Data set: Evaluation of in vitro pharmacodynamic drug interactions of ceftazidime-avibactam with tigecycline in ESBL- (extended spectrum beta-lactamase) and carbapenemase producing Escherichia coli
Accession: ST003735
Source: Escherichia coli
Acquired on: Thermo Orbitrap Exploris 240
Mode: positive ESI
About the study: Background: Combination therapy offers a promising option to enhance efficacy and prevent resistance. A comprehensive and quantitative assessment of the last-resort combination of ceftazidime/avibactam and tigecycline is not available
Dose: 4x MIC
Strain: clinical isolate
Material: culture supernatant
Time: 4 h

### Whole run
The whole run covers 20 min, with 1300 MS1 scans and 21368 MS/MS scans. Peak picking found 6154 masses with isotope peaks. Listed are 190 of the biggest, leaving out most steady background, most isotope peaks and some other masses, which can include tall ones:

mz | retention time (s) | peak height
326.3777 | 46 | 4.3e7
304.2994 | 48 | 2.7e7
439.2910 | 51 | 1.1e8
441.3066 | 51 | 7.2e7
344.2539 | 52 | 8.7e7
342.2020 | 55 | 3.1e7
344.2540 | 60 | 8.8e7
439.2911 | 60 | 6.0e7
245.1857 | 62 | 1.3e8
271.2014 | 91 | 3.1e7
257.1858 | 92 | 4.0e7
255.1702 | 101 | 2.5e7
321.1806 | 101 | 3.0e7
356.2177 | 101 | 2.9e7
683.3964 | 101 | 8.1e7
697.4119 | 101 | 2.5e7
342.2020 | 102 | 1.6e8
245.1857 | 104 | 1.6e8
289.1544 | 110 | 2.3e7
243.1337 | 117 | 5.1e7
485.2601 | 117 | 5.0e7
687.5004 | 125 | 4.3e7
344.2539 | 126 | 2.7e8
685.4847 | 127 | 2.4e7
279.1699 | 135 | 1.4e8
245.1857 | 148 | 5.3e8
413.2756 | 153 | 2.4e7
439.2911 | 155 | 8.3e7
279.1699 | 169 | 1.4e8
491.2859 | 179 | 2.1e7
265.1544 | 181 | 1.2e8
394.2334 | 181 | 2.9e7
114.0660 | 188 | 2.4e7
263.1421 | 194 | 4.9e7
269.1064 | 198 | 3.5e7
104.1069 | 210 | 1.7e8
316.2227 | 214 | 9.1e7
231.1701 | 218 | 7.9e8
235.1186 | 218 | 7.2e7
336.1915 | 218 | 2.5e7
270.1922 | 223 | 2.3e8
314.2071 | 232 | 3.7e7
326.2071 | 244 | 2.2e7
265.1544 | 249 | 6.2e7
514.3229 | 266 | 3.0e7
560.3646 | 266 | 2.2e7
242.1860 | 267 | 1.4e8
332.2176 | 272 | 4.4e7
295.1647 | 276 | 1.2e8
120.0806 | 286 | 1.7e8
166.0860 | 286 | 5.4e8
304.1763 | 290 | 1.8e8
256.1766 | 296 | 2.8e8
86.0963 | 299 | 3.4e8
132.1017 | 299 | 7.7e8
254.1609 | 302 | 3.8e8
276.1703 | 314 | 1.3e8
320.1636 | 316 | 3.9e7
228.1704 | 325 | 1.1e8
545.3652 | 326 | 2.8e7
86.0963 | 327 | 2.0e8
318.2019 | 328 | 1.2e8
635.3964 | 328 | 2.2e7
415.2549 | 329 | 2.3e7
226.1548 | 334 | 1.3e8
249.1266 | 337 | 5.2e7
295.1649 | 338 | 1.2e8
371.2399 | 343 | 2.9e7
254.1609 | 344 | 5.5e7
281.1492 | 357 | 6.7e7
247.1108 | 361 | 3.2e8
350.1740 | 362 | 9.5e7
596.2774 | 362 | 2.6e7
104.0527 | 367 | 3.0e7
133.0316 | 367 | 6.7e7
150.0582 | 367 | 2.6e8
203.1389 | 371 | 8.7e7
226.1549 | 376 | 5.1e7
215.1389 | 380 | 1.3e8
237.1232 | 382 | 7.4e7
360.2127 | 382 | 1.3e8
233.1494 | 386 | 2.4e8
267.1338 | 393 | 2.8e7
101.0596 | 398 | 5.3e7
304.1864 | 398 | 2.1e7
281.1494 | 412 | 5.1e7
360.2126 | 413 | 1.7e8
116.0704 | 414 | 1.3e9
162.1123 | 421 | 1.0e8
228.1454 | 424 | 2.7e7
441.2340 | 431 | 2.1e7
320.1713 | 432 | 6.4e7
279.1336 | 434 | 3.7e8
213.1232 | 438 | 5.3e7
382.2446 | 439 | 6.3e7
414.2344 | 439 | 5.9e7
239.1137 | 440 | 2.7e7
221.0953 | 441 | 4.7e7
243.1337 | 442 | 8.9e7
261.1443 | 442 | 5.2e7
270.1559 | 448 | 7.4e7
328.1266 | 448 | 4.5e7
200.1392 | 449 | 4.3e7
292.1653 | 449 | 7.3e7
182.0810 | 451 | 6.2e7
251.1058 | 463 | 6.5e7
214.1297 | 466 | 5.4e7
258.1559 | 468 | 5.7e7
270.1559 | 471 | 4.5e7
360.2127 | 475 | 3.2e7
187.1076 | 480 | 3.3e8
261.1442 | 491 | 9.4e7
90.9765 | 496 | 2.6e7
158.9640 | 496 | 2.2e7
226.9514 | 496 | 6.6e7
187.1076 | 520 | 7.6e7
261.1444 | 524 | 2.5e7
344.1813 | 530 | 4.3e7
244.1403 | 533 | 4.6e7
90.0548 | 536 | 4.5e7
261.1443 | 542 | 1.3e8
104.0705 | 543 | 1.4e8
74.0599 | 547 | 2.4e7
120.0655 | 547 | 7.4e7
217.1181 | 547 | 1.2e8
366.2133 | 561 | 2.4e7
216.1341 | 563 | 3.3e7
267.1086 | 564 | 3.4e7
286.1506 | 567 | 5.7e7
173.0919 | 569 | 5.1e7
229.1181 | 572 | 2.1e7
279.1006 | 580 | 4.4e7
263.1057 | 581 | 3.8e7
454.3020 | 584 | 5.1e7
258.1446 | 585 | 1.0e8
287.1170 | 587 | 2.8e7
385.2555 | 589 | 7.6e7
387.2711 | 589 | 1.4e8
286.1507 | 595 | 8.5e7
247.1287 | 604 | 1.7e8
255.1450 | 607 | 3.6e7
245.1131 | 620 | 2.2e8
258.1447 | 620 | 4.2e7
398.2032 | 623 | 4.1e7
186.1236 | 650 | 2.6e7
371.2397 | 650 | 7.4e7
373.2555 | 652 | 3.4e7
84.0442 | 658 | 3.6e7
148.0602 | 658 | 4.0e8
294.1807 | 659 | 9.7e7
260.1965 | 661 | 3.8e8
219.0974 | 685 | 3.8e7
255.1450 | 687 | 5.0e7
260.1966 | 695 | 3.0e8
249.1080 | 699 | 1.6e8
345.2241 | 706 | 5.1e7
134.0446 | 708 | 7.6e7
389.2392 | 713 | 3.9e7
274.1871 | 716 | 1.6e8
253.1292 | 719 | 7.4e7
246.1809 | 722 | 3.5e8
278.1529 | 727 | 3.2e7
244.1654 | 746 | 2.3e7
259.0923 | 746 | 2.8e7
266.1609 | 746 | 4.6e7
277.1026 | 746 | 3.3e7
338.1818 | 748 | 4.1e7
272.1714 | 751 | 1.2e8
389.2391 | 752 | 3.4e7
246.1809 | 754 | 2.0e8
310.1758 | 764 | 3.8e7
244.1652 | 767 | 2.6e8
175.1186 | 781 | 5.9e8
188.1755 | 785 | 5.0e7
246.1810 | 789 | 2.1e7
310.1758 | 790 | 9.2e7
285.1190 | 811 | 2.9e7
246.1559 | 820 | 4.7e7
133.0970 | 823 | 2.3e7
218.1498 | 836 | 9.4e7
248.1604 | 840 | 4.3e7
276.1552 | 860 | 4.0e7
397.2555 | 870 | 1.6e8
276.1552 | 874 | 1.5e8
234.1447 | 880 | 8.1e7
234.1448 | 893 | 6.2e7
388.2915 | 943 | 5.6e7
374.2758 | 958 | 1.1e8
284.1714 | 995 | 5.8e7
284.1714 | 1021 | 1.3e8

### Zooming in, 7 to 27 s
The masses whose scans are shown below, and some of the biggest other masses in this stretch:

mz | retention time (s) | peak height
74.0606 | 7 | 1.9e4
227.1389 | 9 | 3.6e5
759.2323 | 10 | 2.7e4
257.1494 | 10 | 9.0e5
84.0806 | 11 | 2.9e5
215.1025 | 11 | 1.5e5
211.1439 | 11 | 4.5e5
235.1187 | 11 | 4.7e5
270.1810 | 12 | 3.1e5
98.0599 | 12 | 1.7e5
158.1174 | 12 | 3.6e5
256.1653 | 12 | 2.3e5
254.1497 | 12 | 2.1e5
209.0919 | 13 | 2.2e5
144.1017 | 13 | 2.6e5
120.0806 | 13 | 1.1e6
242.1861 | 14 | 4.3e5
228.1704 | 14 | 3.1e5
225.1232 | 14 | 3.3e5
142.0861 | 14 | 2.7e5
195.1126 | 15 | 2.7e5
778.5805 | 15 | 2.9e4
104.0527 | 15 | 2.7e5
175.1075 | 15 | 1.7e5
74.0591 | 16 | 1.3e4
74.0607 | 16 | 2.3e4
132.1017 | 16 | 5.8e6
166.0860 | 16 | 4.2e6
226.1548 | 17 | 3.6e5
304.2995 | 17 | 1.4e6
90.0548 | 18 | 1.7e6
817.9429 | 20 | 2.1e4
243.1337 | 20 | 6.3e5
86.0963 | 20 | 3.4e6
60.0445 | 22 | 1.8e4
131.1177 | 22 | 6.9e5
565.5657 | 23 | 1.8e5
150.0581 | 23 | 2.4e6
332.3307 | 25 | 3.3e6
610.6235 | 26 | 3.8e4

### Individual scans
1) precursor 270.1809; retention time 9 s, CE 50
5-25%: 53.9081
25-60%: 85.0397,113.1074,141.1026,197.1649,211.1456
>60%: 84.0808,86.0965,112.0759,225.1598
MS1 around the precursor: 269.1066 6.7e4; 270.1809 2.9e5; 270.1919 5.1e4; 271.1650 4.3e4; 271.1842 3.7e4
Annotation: Composition C13H24N3O3+; not identified further.
Annotated peaks:
225.1598 C12H21N2O2+
197.1649 C11H21N2O+
141.1026 C7H13N2O+
113.1074 C6H13N2+
112.0759 C6H10NO+
86.0965 C5H12N+
85.0397 C3H5N2O+
84.0808 C5H10N+

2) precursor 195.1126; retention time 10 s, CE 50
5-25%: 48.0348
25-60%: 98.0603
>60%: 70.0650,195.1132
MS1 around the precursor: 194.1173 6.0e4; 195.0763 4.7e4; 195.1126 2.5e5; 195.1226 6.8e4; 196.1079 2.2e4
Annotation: Composition C10H15N2O2+; not identified further.
Annotated peaks:
195.1132 C10H15N2O2+ (precursor)
98.0603 C5H8NO+
70.0650 C4H8N+

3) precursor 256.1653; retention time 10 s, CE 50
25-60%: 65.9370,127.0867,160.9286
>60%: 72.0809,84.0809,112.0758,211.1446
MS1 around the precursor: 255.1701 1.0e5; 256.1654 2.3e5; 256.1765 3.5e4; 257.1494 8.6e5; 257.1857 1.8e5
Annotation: Composition C12H22N3O3+; not identified further.
Annotated peaks:
211.1446 C11H19N2O2+
127.0867 C6H11N2O+
112.0758 C6H10NO+
84.0809 C5H10N+
72.0809 C4H10N+

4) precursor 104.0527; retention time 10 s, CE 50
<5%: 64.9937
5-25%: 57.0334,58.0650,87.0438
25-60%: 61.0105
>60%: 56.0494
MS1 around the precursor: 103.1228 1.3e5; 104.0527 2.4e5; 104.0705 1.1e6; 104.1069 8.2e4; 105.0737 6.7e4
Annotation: C4H10NS+; most likely C4H9NS as [M+H]+. No structure assigned.
Ranked candidates for C4H9NS [M+H]+:
CSCCC=N (in silico) (17%)
1-(methylsulfanylmethyl)aziridine, CSCN1CC1 (10%)
N-(methylsulfanylmethyl)ethenamine, C=CNCSC (5%)
none of these (68%)
Annotated peaks:
61.0105 C2H5S+
58.0650 C3H8N+
56.0494 C3H6N+

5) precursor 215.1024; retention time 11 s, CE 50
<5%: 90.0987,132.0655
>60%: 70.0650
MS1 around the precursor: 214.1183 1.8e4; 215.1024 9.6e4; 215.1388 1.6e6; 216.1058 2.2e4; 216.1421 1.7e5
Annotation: Composition C9H15N2O4+; not identified further.
Annotated peaks:
70.0650 C4H8N+

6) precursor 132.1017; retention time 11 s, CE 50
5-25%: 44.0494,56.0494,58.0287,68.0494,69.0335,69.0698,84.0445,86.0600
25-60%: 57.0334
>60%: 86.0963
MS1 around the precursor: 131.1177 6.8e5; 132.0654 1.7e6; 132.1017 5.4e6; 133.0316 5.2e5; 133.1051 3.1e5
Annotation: Composition C6H14NO2+; not identified further. Likely class: Carboxylic acids and derivatives.
Annotated peaks:
86.0963 C5H12N+
86.0600 C4H8NO+
84.0445 C4H6NO+
69.0698 C5H9+
69.0335 C4H5O+
68.0494 C4H6N+
58.0287 C2H4NO+
57.0334 C3H5O+
56.0494 C3H6N+
44.0494 C2H6N+

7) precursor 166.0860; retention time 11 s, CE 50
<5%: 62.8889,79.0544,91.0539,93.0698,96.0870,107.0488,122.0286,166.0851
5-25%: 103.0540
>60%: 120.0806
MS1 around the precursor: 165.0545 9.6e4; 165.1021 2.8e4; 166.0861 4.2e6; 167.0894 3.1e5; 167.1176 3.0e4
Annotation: Phenylalanine, C9H11NO2, [M+H]+, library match (level 2). SMILES C(N)(Cc1ccccc1)C(=O)O Regioisomers cannot be ruled out by MS2.
Annotated peaks:
166.0851 C9H12NO2+ (precursor)
120.0806 C8H10N+
107.0488 C7H7O+
103.0540 C8H7+
93.0698 C7H9+
91.0539 C7H7+
79.0544 C6H7+

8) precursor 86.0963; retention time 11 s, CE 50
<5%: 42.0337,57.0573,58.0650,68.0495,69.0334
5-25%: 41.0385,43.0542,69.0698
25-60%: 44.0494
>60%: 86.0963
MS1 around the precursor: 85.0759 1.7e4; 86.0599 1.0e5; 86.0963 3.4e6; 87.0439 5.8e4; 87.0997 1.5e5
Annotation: Composition C5H12N+; not identified further. May be an in-source fragment.
Annotated peaks:
86.0963 C5H12N+ (precursor)
69.0698 C5H9+
44.0494 C2H6N+
43.0542 C3H7+
42.0337 C2H4N+
41.0385 C3H5+

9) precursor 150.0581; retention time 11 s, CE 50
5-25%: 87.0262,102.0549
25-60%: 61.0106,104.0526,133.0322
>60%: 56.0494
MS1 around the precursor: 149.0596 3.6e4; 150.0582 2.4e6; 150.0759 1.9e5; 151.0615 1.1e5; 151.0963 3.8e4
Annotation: C5H11NO2S, seen as [M+H]+. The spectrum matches Methionine, O=C(O)C(N)CCSC (MSI level 2).
Annotated peaks:
133.0322 C5H9O2S+
104.0526 C4H10NS+
102.0549 C4H8NO2+
87.0262 C4H7S+
61.0106 C2H5S+
56.0494 C3H6N+

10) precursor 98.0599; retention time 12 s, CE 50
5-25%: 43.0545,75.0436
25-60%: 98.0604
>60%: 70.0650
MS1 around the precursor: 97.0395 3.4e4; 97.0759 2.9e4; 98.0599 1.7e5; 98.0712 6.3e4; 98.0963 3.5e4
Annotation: Composition C5H8NO+; not identified further.
Ranked candidates for C5H9NO2 [M+H-H2O]+:
Proline, O=C(O)C1CCCN1 (14%)
none of these (86%)
Annotated peaks:
98.0604 C5H8NO+ (precursor)
70.0650 C4H8N+
43.0545 C3H7+

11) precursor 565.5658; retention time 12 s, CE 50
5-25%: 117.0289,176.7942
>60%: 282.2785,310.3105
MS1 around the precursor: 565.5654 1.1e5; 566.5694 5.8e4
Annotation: Composition C36H73N2O2+; not identified further.
Ranked candidates for C36H72N2O2 [M+H]+:
N-[2-(hexadecanoylamino)ethyl]octadecanamide, CCCCCCCCCCCCCCCCCC(=O)NCCNC(=O)CCCCCCCCCCCCCCC (37%)
N-[4-(hexadecanoylamino)butyl]hexadecanamide, CCCCCCCCCCCCCCCC(=O)NCCCCNC(=O)CCCCCCCCCCCCCCC (4%)
none of these (59%)
Annotated peaks:
310.3105 C20H40NO+
282.2785 C18H36NO+

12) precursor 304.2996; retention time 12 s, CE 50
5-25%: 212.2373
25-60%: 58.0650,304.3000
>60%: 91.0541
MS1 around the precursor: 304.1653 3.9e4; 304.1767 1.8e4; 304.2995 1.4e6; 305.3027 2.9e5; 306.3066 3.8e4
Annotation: Benzododecinium, CCCCCCCCCCCC[N+](C)(C)Cc1ccccc1 or a close isomer (C21H38N, [M]+). Likely class: Benzene and substituted derivatives.
Annotated peaks:
304.3000 C21H38N+ (precursor)
212.2373 C14H30N+
91.0541 C7H7+
58.0650 C3H8N+

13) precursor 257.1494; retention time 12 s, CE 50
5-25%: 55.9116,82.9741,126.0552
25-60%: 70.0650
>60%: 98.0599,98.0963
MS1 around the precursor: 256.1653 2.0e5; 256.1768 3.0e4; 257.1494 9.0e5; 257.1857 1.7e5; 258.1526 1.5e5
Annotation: C12H21N2O4+; most likely C12H20N2O4 as [M+H]+. No structure assigned.
Ranked candidates for C12H20N2O4 [M+H]+:
CCC(C)C(NC(=O)CN1CCCC1=O)C(=O)O (10%)
CC(C)CC(NC(=O)C1CCCN1C=O)C(=O)O (in silico) (6%)
CCC(C)C(NC(=O)C1CCCN1C=O)C(=O)O (in silico) (5%)
CC(C)CC(NC(=O)CN1CCCC1=O)C(=O)O (3%)
none of these (76%)
Annotated peaks:
126.0552 C6H8NO2+
98.0963 C6H12N+
98.0599 C5H8NO+
70.0650 C4H8N+

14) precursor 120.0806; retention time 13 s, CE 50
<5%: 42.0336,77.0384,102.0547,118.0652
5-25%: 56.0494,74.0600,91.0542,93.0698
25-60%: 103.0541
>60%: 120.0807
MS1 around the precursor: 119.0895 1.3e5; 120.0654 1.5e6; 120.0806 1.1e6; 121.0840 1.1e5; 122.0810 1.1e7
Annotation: Composition C8H10N+; not identified further. May be an in-source fragment.
Annotated peaks:
120.0807 C8H10N+ (precursor)
103.0541 C8H7+
93.0698 C7H9+
91.0542 C7H7+
56.0494 C3H6N+

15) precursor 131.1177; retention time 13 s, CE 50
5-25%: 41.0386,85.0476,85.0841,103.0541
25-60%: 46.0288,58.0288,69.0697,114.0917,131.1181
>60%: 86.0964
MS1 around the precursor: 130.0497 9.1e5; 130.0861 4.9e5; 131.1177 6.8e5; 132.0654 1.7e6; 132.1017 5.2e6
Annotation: C6H15N2O+; most likely C6H14N2O as [M+H]+. No structure assigned.
Ranked candidates for C6H14N2O [M+H]+:
N-(5-aminopentyl)formamide, NCCCCCNC=O (45%)
none of these (55%)
Annotated peaks:
131.1181 C6H15N2O+ (precursor)
114.0917 C6H12NO+
86.0964 C5H12N+
69.0697 C5H9+
58.0288 C2H4NO+
46.0288 CH4NO+
41.0386 C3H5+

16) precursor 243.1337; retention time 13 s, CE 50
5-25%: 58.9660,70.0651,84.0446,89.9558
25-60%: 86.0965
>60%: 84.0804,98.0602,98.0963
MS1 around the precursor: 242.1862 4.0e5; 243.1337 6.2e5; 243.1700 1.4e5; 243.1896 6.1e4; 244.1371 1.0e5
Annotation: Composition C11H19N2O4+; not identified further.
Annotated peaks:
98.0963 C6H12N+
98.0602 C5H8NO+
86.0965 C5H12N+
84.0804 C5H10N+
84.0446 C4H6NO+
70.0651 C4H8N+

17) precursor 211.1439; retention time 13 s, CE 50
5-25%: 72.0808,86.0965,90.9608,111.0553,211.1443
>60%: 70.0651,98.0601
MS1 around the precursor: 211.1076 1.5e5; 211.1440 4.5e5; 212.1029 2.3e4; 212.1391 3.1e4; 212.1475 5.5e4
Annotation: Composition C11H19N2O2+; not identified further.
Annotated peaks:
211.1443 C11H19N2O2+ (precursor)
111.0553 C5H7N2O+
98.0601 C5H8NO+
86.0965 C5H12N+
72.0808 C4H10N+
70.0651 C4H8N+

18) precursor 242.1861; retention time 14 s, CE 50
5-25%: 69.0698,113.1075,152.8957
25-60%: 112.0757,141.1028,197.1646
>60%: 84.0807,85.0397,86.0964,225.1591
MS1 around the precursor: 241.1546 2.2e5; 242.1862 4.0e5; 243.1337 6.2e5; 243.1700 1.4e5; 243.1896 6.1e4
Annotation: C12H24N3O2+; most likely C12H23N3O2 as [M+H]+. No structure assigned.
Ranked candidates for C12H23N3O2 [M+H]+:
3-(4-aminobutyl)-6-(2-methylpropyl)piperazine-2,5-dione, CC(C)CC1NC(=O)C(CCCCN)NC1=O (34%)
3-(4-aminobutyl)-6-[(2S)-butan-2-yl]piperazine-2,5-dione, CCC(C)C1NC(=O)C(CCCCN)NC1=O (in silico) (12%)
none of these (54%)
Annotated peaks:
225.1591 C12H21N2O2+
197.1646 C11H21N2O+
141.1028 C7H13N2O+
113.1075 C6H13N2+
112.0757 C6H10NO+
86.0964 C5H12N+
85.0397 C3H5N2O+
84.0807 C5H10N+
69.0698 C5H9+

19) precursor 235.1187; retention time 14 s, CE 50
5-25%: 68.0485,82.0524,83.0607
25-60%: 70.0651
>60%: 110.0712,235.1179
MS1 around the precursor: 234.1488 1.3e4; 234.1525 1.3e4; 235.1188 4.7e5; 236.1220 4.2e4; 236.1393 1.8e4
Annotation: Composition C11H15N4O2+; not identified further.
Annotated peaks:
235.1179 C11H15N4O2+ (precursor)
110.0712 C5H8N3+
83.0607 C4H7N2+
70.0651 C4H8N+
68.0485 C4H6N+

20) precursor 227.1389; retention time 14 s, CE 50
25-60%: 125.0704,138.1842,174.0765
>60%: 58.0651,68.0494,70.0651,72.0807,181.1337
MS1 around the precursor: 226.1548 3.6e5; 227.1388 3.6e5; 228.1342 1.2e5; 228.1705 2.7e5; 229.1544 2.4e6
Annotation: C11H19N2O3+; most likely C11H18N2O3 as [M+H]+. No structure assigned.
Annotated peaks:
181.1337 C10H17N2O+
125.0704 C6H9N2O+
72.0807 C4H10N+
70.0651 C4H8N+
68.0494 C4H6N+
58.0651 C3H8N+

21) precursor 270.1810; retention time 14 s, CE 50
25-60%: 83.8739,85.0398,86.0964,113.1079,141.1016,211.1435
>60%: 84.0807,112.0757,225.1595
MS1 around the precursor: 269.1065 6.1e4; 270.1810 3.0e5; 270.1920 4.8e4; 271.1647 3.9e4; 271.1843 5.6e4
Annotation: Composition C13H24N3O3+; not identified further. Likely class: Carboxylic acids and derivatives.
Annotated peaks:
225.1595 C12H21N2O2+
211.1435 C11H19N2O2+
141.1016 C7H13N2O+
113.1079 C6H13N2+
112.0757 C6H10NO+
86.0964 C5H12N+
85.0398 C3H5N2O+
84.0807 C5H10N+

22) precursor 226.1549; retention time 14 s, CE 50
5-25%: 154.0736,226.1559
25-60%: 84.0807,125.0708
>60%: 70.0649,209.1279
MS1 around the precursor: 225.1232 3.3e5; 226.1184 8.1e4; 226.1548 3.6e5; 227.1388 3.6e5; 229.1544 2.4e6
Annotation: C11H20N3O2+; most likely C11H19N3O2 as [M+H]+. No structure assigned. Likely class: Carboxylic acids and derivatives.
Annotated peaks:
226.1559 C11H20N3O2+ (precursor)
209.1279 C11H17N2O2+
154.0736 C7H10N2O2+•
125.0708 C6H9N2O+
84.0807 C5H10N+
70.0649 C4H8N+

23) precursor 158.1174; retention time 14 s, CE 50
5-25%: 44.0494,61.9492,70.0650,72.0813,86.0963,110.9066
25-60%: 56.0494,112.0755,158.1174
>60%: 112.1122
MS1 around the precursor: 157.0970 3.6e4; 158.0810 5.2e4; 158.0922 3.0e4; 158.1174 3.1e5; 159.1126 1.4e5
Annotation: C8H16NO2+; most likely C8H15NO2 as [M+H]+. No structure assigned.
Ranked candidates for C8H15NO2 [M+H]+:
2-(ethenylamino)-4-methylpentanoic acid, C=CNC(CC(C)C)C(=O)O (15%)
2-methyl-4-(2-methylpropyl)-1,3-oxazolidin-5-one, CC(C)CC1NC(C)OC1=O (9%)
2-(pentylideneamino)propanoic acid, CCCCC=NC(C)C(=O)O (6%)
C=CNC(C(=O)O)C(C)CC (in silico) (5%)
none of these (65%)
Annotated peaks:
158.1174 C8H16NO2+ (precursor)
112.1122 C7H14N+
112.0755 C6H10NO+
86.0963 C5H12N+
72.0813 C4H10N+
70.0650 C4H8N+
56.0494 C3H6N+
44.0494 C2H6N+

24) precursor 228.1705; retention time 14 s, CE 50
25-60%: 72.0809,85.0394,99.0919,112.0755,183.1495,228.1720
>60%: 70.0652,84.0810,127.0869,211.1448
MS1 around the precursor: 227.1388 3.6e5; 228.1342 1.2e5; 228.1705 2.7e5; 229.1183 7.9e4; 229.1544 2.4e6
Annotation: Composition C11H22N3O2+; not identified further.
Annotated peaks:
228.1720 C11H22N3O2+ (precursor)
211.1448 C11H19N2O2+
183.1495 C10H19N2O+
127.0869 C6H11N2O+
112.0755 C6H10NO+
99.0919 C5H11N2+
85.0394 C3H5N2O+
84.0810 C5H10N+
72.0809 C4H10N+
70.0652 C4H8N+

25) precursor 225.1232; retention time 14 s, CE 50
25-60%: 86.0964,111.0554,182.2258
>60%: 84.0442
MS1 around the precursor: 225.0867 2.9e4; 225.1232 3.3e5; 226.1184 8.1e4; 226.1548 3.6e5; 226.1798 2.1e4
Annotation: Composition C11H17N2O3+; not identified further.
Ranked candidates for C11H18N2O4 [M+H-H2O]+:
Pyroglutamylleucine, CC(C)CC(NC(=O)C1CCC(=O)N1)C(=O)O (15%)
none of these (85%)
Annotated peaks:
111.0554 C5H7N2O+
86.0964 C5H12N+
84.0442 C4H6NO+

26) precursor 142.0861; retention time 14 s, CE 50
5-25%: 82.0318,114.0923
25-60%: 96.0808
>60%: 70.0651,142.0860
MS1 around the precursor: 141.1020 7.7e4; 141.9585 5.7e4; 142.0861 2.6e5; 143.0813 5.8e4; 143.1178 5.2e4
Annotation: Composition C7H12NO2+; not identified further.
Ranked candidates for C7H11NO2 [M+H]+:
CC1OC(=O)C2CCCN12 (14%)
none of these (86%)
Annotated peaks:
142.0860 C7H12NO2+ (precursor)
114.0923 C6H12NO+
96.0808 C6H10N+
70.0651 C4H8N+

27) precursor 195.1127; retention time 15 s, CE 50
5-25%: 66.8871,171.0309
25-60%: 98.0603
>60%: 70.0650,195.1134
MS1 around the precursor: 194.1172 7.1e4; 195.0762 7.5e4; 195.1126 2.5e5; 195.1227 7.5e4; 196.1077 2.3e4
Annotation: Composition C10H15N2O2+; not identified further.
Annotated peaks:
195.1134 C10H15N2O2+ (precursor)
98.0603 C5H8NO+
70.0650 C4H8N+

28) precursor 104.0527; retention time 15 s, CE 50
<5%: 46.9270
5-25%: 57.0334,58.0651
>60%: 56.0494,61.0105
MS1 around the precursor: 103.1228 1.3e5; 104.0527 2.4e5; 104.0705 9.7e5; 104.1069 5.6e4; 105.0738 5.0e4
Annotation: Composition C4H10NS+; not identified further. May be an in-source fragment.
Annotated peaks:
61.0105 C2H5S+
58.0651 C3H8N+
56.0494 C3H6N+

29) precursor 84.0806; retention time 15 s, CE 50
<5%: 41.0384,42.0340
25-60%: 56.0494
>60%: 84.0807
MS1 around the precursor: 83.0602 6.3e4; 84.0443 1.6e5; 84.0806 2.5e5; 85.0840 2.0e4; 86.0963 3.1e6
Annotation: Composition C5H10N+; not identified further.
Ranked candidates for C5H9N [M+H]+:
1-Piperideine, C1=NCCCC1 (5%)
Pentanenitrile, CCCCC#N (5%)
none of these (90%)
Annotated peaks:
84.0807 C5H10N+ (precursor)
56.0494 C3H6N+
42.0340 C2H4N+
41.0384 C3H5+

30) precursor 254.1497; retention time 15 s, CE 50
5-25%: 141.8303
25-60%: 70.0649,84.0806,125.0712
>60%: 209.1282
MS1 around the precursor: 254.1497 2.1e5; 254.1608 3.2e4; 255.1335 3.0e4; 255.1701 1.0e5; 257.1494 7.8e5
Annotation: Ion formula probably C12H20N3O3+.
Annotated peaks:
209.1282 C11H17N2O2+
125.0712 C6H9N2O+
84.0806 C5H10N+
70.0649 C4H8N+

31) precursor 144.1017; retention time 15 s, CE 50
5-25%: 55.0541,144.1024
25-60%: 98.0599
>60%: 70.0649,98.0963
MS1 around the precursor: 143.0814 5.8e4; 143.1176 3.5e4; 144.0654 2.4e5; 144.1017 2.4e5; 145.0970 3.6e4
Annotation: Composition C7H14NO2+; not identified further.
Annotated peaks:
144.1024 C7H14NO2+ (precursor)
98.0963 C6H12N+
98.0599 C5H8NO+
70.0649 C4H8N+
55.0541 C4H7+

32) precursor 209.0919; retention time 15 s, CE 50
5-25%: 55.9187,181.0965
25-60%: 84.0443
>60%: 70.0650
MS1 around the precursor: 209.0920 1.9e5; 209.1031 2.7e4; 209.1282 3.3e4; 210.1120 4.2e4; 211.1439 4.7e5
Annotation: Composition C10H13N2O3+; not identified further. Likely class: Carboxylic acids and derivatives.
Ranked candidates:
1,7-diazatricyclo[7.3.0.03,7]dodecane-2,6,8-trione, O=C1C2CCC(=O)N2C(=O)C2CCCN12 as [M+H]+ (21%)
Cyclo(Pro-Glu), O=C(O)CCC1NC(=O)C2CCCN2C1=O as [M+H-H2O]+ (10%)
PyroGlu-Pro, O=C1CCC(C(=O)N2CCCC2C(=O)O)N1 as [M+H-H2O]+ (6%)
none of these (63%)
Annotated peaks:
181.0965 C9H13N2O2+
84.0443 C4H6NO+
70.0650 C4H8N+

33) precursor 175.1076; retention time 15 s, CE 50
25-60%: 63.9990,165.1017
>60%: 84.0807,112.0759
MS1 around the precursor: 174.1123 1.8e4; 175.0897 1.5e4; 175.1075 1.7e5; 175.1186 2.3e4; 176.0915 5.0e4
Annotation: C7H15N2O3+; most likely C7H14N2O3 as [M+H]+. No structure assigned.
Ranked candidates for C7H14N2O3 [M+H]+:
N-epsilon-Formyl-L-lysine, NC(CCCCNC=O)C(=O)O (42%)
none of these (58%)
Annotated peaks:
112.0759 C6H10NO+
84.0807 C5H10N+

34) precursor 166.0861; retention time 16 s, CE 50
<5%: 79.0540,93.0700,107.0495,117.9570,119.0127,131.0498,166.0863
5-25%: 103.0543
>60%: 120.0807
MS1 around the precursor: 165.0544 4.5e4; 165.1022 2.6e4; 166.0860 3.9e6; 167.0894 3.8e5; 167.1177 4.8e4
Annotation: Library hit: Phenylalanine; C9H11NO2; [M+H]+; NC(Cc1ccccc1)C(=O)O.
Annotated peaks:
166.0863 C9H12NO2+ (precursor)
131.0498 C9H7O+
120.0807 C8H10N+
107.0495 C7H7O+
103.0543 C8H7+
93.0700 C7H9+
79.0540 C6H7+

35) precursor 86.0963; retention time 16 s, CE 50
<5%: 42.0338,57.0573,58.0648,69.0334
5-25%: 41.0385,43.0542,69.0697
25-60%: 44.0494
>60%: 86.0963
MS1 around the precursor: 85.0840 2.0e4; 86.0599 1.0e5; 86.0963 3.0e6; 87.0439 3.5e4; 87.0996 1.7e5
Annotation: Composition C5H12N+; not identified further. May be an in-source fragment.
Annotated peaks:
86.0963 C5H12N+ (precursor)
69.0697 C5H9+
44.0494 C2H6N+
43.0542 C3H7+
41.0385 C3H5+

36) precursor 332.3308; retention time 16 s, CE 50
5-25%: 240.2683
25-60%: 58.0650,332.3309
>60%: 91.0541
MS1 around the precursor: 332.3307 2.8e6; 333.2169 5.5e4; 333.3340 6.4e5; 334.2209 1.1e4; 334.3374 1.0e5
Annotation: Benzyl-dimethyl-tetradecylammonium, CCCCCCCCCCCCCC[N+](C)(C)Cc1ccccc1 or a close isomer (C23H42N, [M]+).
Annotated peaks:
332.3309 C23H42N+ (precursor)
240.2683 C16H34N+
91.0541 C7H7+
58.0650 C3H8N+

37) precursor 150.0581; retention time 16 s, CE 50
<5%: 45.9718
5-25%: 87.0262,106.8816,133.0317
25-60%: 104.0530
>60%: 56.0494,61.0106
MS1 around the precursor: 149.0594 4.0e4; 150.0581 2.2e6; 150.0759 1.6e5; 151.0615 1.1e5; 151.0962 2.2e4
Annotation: Methionine, C5H11NO2S, [M+H]+, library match (level 2). SMILES CSCCC(N)C(=O)O.
Annotated peaks:
133.0317 C5H9O2S+
104.0530 C4H10NS+
87.0262 C4H7S+
61.0106 C2H5S+
56.0494 C3H6N+

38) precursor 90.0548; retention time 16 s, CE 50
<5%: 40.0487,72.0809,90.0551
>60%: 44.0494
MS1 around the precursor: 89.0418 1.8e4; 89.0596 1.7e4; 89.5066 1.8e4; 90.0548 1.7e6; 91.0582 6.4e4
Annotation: Composition C3H8NO2+; not identified further.
Ranked candidates for C3H7NO2 [M+H]+:
Alanine, CC(N)C(=O)O (5%)
Sarcosine, CNCC(=O)O (3%)
beta-Alanine, NCCC(=O)O (3%)
none of these (89%)
Annotated peaks:
90.0551 C3H8NO2+ (precursor)
44.0494 C2H6N+

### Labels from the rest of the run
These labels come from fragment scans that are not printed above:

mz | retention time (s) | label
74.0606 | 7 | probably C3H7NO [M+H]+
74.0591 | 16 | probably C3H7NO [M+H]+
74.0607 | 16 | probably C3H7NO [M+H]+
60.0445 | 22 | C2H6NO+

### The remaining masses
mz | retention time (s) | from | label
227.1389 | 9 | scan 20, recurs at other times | probably C11H18N2O3 [M+H]+ (perhaps background, or a peak's tail)
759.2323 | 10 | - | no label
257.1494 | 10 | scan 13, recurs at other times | probably C12H20N2O4 [M+H]+ (perhaps background, or a peak's tail)
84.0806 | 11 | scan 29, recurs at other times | C5H10N+ (perhaps background, or a peak's tail)
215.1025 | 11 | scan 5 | C9H15N2O4+
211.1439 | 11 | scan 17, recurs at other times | C11H19N2O2+ (perhaps background, or a peak's tail)
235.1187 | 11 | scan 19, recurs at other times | C11H15N4O2+ (perhaps background, or a peak's tail)
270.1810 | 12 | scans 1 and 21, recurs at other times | C13H24N3O3+ (perhaps background, or a peak's tail)
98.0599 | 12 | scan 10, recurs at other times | C5H8NO+ (perhaps background, or a peak's tail)
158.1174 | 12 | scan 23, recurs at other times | probably C8H15NO2 [M+H]+ (perhaps background, or a peak's tail)
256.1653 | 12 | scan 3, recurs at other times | C12H22N3O3+ (perhaps background, or a peak's tail)
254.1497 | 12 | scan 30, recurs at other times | tentatively C12H20N3O3+ (perhaps background, or a peak's tail)
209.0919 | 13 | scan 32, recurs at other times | C10H13N2O3+ (perhaps background, or a peak's tail)
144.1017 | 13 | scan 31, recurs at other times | C7H14NO2+ (perhaps background, or a peak's tail)
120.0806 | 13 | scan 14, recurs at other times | C8H10N+ (perhaps background, or a peak's tail)
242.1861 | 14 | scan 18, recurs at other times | probably C12H23N3O2 [M+H]+ (perhaps background, or a peak's tail)
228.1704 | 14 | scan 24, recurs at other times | C11H22N3O2+ (perhaps background, or a peak's tail)
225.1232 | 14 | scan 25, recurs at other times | C11H17N2O3+ (perhaps background, or a peak's tail)
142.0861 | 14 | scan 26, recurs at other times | C7H12NO2+ (perhaps background, or a peak's tail)
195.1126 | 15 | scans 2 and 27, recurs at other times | C10H15N2O2+ (perhaps background, or a peak's tail)
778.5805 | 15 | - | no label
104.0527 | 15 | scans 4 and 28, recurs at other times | probably C4H9NS [M+H]+ (perhaps background, or a peak's tail)
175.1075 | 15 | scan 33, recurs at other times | probably C7H14N2O3 [M+H]+ (perhaps background, or a peak's tail)
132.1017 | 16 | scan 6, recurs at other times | C6H14NO2+ (perhaps background, or a peak's tail)
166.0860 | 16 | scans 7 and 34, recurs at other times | putatively Phenylalanine, C9H11NO2 [M+H]+ (perhaps background, or a peak's tail)
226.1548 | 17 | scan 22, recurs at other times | probably C11H19N3O2 [M+H]+ (perhaps background, or a peak's tail)
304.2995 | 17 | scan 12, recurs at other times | Benzododecinium or an isomer, C21H38N [M]+, usually a lab contaminant (perhaps background, or a peak's tail)
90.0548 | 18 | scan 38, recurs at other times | C3H8NO2+ (perhaps background, or a peak's tail)
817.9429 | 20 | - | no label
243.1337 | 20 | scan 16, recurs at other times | C11H19N2O4+ (perhaps background, or a peak's tail)
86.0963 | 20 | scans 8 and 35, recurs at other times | C5H12N+ (perhaps background, or a peak's tail)
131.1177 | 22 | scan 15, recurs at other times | probably C6H14N2O [M+H]+ (perhaps background, or a peak's tail)
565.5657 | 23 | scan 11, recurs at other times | C36H73N2O2+ (perhaps background, or a peak's tail)
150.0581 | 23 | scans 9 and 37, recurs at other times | putatively Methionine, C5H11NO2S [M+H]+ (perhaps background, or a peak's tail)
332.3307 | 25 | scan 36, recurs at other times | Benzyl-dimethyl-tetradecylammonium or an isomer, C23H42N [M]+, usually a lab contaminant (perhaps background, or a peak's tail)
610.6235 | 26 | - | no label